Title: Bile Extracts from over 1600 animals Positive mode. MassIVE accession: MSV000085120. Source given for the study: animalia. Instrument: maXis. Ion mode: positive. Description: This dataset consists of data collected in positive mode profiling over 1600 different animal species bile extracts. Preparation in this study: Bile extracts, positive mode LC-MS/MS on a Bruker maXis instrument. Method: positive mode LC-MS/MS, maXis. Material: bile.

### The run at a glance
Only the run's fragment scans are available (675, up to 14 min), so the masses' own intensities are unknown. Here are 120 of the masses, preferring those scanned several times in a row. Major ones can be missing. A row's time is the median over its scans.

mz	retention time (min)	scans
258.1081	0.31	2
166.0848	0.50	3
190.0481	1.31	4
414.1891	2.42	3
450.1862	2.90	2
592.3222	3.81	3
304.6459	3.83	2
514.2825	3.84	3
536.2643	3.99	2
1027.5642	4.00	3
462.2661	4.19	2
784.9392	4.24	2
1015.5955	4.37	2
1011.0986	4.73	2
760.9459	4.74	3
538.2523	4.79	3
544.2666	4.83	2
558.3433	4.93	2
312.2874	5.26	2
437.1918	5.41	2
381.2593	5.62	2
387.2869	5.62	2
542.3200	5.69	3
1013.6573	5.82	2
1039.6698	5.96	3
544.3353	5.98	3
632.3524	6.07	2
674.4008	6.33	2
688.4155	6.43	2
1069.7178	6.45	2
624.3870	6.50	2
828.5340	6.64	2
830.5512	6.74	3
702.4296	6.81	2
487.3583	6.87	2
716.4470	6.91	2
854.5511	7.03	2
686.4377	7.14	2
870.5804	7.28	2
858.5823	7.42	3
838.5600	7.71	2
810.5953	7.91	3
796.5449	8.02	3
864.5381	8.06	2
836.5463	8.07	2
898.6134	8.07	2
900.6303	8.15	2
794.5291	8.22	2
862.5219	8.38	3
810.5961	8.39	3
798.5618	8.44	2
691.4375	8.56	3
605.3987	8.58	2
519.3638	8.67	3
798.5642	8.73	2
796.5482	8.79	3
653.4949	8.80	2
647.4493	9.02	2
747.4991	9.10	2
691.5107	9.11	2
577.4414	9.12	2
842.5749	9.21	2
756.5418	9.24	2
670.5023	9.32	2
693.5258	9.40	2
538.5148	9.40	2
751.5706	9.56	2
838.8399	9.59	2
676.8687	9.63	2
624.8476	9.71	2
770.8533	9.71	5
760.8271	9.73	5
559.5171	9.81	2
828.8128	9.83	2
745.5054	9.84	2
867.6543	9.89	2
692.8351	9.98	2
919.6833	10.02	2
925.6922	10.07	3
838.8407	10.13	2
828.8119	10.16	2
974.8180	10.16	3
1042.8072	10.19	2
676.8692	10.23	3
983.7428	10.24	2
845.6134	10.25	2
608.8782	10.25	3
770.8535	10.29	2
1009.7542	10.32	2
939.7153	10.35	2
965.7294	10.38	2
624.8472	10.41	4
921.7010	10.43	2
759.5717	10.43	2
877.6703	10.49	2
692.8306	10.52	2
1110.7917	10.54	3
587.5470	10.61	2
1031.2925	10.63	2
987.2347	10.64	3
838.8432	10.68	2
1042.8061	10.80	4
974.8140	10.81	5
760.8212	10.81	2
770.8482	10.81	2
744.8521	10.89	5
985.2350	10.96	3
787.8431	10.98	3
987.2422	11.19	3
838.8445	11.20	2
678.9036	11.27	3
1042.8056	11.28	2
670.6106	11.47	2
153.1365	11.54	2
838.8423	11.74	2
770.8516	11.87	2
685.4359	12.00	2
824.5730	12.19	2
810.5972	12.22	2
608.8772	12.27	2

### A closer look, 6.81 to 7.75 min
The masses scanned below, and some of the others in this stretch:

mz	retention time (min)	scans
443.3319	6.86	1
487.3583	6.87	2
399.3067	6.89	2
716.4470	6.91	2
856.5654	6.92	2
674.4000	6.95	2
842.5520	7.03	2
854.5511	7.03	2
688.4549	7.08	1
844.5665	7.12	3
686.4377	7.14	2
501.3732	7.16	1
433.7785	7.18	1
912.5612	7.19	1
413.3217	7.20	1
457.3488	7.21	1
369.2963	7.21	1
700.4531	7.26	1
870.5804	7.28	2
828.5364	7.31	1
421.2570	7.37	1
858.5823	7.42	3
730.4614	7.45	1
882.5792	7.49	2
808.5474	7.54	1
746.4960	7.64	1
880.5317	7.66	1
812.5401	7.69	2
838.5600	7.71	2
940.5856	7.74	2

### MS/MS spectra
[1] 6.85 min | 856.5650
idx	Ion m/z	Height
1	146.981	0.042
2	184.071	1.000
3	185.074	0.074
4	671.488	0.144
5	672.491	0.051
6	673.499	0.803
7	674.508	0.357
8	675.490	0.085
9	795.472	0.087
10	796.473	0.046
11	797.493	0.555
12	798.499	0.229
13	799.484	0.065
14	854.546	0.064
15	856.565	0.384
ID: Ion formula probably C44H84NNaO11P+.
Assigned peaks:
- 146.981: C2H5NaO4P+
- 797.493: C41H75NaO11P+
- 856.565: C44H84NNaO11P+ (precursor)

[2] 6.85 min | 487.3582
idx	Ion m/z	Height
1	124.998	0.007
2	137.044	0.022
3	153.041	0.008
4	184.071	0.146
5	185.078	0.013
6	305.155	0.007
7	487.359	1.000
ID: Formula candidates: C25H52NaO7+ 0.15. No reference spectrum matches.

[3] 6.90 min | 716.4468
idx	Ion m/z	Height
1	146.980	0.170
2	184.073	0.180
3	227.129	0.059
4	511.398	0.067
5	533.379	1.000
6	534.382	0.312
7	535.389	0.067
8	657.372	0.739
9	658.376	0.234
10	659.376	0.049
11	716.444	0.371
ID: Tentatively the lipid PC 27:1;O2 (C35H68NO10P, [M+Na]+). Another ion of the same compound would help confirm this.
Assigned peaks:
- 227.129: C12H19O4+
- 657.372: C32H59NaO10P+
- 716.444: C35H68NNaO10P+ (precursor)

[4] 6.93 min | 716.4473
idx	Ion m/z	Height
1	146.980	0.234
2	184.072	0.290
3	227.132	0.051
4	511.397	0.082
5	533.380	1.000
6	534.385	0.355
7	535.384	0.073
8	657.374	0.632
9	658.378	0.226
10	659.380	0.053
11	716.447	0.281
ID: Probably PC 27:1;O2, C35H68NO10P, as [M+Na]+. Another ion of the same compound would help confirm this.
Assigned peaks:
- 657.374: C32H59NaO10P+

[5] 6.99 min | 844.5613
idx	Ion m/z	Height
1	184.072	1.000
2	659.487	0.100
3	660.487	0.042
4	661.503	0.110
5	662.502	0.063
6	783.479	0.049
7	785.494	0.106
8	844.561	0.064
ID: Mass differences fit C3H9N to 785.494. Formula: undetermined. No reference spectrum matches. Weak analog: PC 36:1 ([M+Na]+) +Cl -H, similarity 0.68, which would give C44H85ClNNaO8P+.

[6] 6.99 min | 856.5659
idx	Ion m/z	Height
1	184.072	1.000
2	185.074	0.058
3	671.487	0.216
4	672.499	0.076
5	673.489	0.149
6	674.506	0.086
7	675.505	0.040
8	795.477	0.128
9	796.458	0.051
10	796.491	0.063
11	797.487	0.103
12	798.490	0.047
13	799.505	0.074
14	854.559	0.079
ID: Ion formula probably C44H84NNaO11P+.
Assigned peaks:
- 797.487: C41H75NaO11P+
- 799.505: C41H77NaO11P+

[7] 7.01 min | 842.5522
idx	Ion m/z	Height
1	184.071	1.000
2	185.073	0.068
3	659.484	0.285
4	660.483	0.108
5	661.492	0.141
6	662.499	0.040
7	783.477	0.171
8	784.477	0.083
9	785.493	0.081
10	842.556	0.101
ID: Ion formula probably C43H82NNaO11P+. Likely class: Glycerophospholipids.
Assigned peaks:
- 783.477: C40H73NaO11P+
- 784.477: C39H72NNaO11P+
- 785.493: C40H75NaO11P+
- 842.556: C43H82NNaO11P+ (precursor)

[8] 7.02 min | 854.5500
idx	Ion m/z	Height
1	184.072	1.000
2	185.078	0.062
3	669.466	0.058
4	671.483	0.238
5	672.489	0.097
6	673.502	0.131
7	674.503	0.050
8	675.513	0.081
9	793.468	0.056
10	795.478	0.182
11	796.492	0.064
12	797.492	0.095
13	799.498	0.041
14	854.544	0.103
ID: C46H81NO11P+; most likely C46H80NO11P as [M+H]+. No structure assigned. This scan alone may not settle the call.
Assigned peaks:
- 795.478: C43H72O11P+
- 797.492: C43H74O11P+
Structure candidates for C46H80NO11P [M+H]+, most likely first:
- PC(18:4(6Z,9Z,12Z,15Z)/PGF1alpha), CCC=CCC=CCC=CCC=CCCCCC(=O)OCC(COP(=O)([O-])OCC[N+](C)(C)C)OC(=O)CCCCCCC1C(O)CC(O)C1C=CC(O)CCCCC: 10%
- CCC=CCC(O)C=CC1C2CC(OO2)C1CC=CCCCC(=O)OC(COC(=O)CCCCCCCC=CCCCCCCCC)COP(=O)([O-])OCC[N+](C)(C)C: 4%
- other: 86%

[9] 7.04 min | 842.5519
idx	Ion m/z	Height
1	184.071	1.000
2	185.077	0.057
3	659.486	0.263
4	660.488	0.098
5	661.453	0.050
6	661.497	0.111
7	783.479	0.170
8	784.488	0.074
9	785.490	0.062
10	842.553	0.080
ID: Ion formula probably C43H82NNaO11P+. Likely class: Glycerophospholipids.
Assigned peaks:
- 783.479: C40H73NaO11P+
- 785.490: C40H75NaO11P+
- 842.553: C43H82NNaO11P+ (precursor)

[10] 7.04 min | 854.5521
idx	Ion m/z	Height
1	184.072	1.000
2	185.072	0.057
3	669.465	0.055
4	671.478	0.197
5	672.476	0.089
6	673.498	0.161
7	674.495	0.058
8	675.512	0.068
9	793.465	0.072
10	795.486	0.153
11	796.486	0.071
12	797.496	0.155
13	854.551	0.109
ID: Ion formula probably C46H81NO11P+. This scan alone may not settle the call.
Assigned peaks:
- 795.486: C43H72O11P+
- 797.496: C43H74O11P+
- 854.551: C46H81NO11P+ (precursor)
Structure candidates for C46H80NO11P [M+H]+, most likely first:
- PC(18:4(6Z,9Z,12Z,15Z)/PGF1alpha), CCC=CCC=CCC=CCC=CCCCCC(=O)OCC(COP(=O)([O-])OCC[N+](C)(C)C)OC(=O)CCCCCCC1C(O)CC(O)C1C=CC(O)CCCCC: 10%
- CCC=CCC(O)C=CC1C2CC(OO2)C1CC=CCCCC(=O)OC(COC(=O)CCCCCCCC=CCCCCCCCC)COP(=O)([O-])OCC[N+](C)(C)C: 4%
- other: 86%

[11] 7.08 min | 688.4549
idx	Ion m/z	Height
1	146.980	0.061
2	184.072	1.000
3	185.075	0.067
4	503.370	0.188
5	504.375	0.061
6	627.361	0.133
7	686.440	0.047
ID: Probably PS O-30:3, C36H66NO9P, as [M+H]+.
Assigned peaks:
- 503.370: C31H51O5+

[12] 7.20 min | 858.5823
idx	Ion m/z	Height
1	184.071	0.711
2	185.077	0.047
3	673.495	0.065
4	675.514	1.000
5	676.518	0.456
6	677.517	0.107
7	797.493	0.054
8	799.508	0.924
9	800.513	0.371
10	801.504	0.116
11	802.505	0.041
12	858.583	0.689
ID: C46H85NO11P+; most likely C46H84NO11P as [M+H]+. No structure assigned. This scan alone may not settle the call.
Assigned peaks:
- 673.495: C34H74O10P+
- 799.508: C43H76O11P+
- 858.583: C46H85NO11P+ (precursor)

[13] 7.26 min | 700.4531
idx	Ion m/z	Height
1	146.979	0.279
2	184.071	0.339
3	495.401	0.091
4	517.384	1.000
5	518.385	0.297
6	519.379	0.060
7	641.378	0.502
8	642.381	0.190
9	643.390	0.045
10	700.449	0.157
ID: C35H68NNaO9P+; most likely C35H68NO9P as [M+Na]+. No structure assigned. Likely class: Glycerophospholipids.
Assigned peaks:
- 641.378: C32H59NaO9P+
- 643.390: C32H61NaO9P+
- 700.449: C35H68NNaO9P+ (precursor)

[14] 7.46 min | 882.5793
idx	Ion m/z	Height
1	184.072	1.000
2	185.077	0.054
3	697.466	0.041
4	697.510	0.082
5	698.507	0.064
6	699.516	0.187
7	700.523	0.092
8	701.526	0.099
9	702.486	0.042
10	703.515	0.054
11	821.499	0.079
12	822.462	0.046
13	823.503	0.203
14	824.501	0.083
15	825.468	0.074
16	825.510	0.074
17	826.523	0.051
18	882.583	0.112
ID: Ion formula probably C48H85NO11P+.
Assigned peaks:
- 697.466: C35H70O11P+
- 823.503: C45H76O11P+
- 824.501: C44H75NO11P+
- 826.523: C44H77NO11P+
- 882.583: C48H85NO11P+ (precursor)

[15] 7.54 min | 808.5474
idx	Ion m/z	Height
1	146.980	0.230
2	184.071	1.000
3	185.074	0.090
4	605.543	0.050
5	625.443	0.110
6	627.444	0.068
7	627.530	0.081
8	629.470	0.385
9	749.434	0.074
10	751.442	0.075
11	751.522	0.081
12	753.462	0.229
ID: C45H79NO9P+; most likely C45H78NO9P as [M+H]+. No structure assigned. Likely class: Glycerophospholipids.
Assigned peaks:
- 751.522: C43H76O8P+

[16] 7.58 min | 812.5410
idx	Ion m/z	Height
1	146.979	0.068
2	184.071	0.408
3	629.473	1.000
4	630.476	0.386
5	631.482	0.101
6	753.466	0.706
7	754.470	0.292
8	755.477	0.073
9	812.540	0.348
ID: Tentatively the lipid PC 34:2;O2 (C42H80NO10P, [M+Na]+).
Assigned peaks:
- 753.466: C39H71NaO10P+
- 755.477: C39H73NaO10P+
- 812.540: C42H80NNaO10P+ (precursor)

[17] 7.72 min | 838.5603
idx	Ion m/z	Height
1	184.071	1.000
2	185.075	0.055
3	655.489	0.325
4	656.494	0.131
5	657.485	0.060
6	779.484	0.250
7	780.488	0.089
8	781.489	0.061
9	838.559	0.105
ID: Ion formula probably C46H81NO10P+. Likely class: Glycerophospholipids. This scan alone may not settle the call.
Assigned peaks:
- 779.484: C43H72O10P+
- 838.559: C46H81NO10P+ (precursor)

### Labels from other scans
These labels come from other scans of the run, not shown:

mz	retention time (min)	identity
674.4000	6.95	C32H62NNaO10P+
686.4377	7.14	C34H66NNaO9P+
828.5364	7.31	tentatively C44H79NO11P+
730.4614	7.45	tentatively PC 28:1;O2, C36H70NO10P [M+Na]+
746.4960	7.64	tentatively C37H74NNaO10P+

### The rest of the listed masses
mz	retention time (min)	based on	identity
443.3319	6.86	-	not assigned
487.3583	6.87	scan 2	not assigned
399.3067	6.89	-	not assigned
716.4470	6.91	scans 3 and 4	likely PC 27:1;O2, C35H68NO10P [M+Na]+
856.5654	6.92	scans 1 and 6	tentatively C44H84NNaO11P+
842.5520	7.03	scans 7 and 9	tentatively C43H82NNaO11P+
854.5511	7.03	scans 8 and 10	probably C46H80NO11P [M+H]+
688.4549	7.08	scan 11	likely PS O-30:3, C36H66NO9P [M+H]+
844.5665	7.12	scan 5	not assigned
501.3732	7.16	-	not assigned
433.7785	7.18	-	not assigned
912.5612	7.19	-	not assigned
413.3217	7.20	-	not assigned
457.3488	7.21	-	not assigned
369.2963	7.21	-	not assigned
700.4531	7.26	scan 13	probably C35H68NO9P [M+Na]+
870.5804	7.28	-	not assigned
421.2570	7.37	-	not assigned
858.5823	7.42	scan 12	probably C46H84NO11P [M+H]+
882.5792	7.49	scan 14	tentatively C48H85NO11P+
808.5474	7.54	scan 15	probably C45H78NO9P [M+H]+
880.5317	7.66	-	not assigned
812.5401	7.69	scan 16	tentatively PC 34:2;O2, C42H80NO10P [M+Na]+
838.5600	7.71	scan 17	tentatively C46H81NO10P+
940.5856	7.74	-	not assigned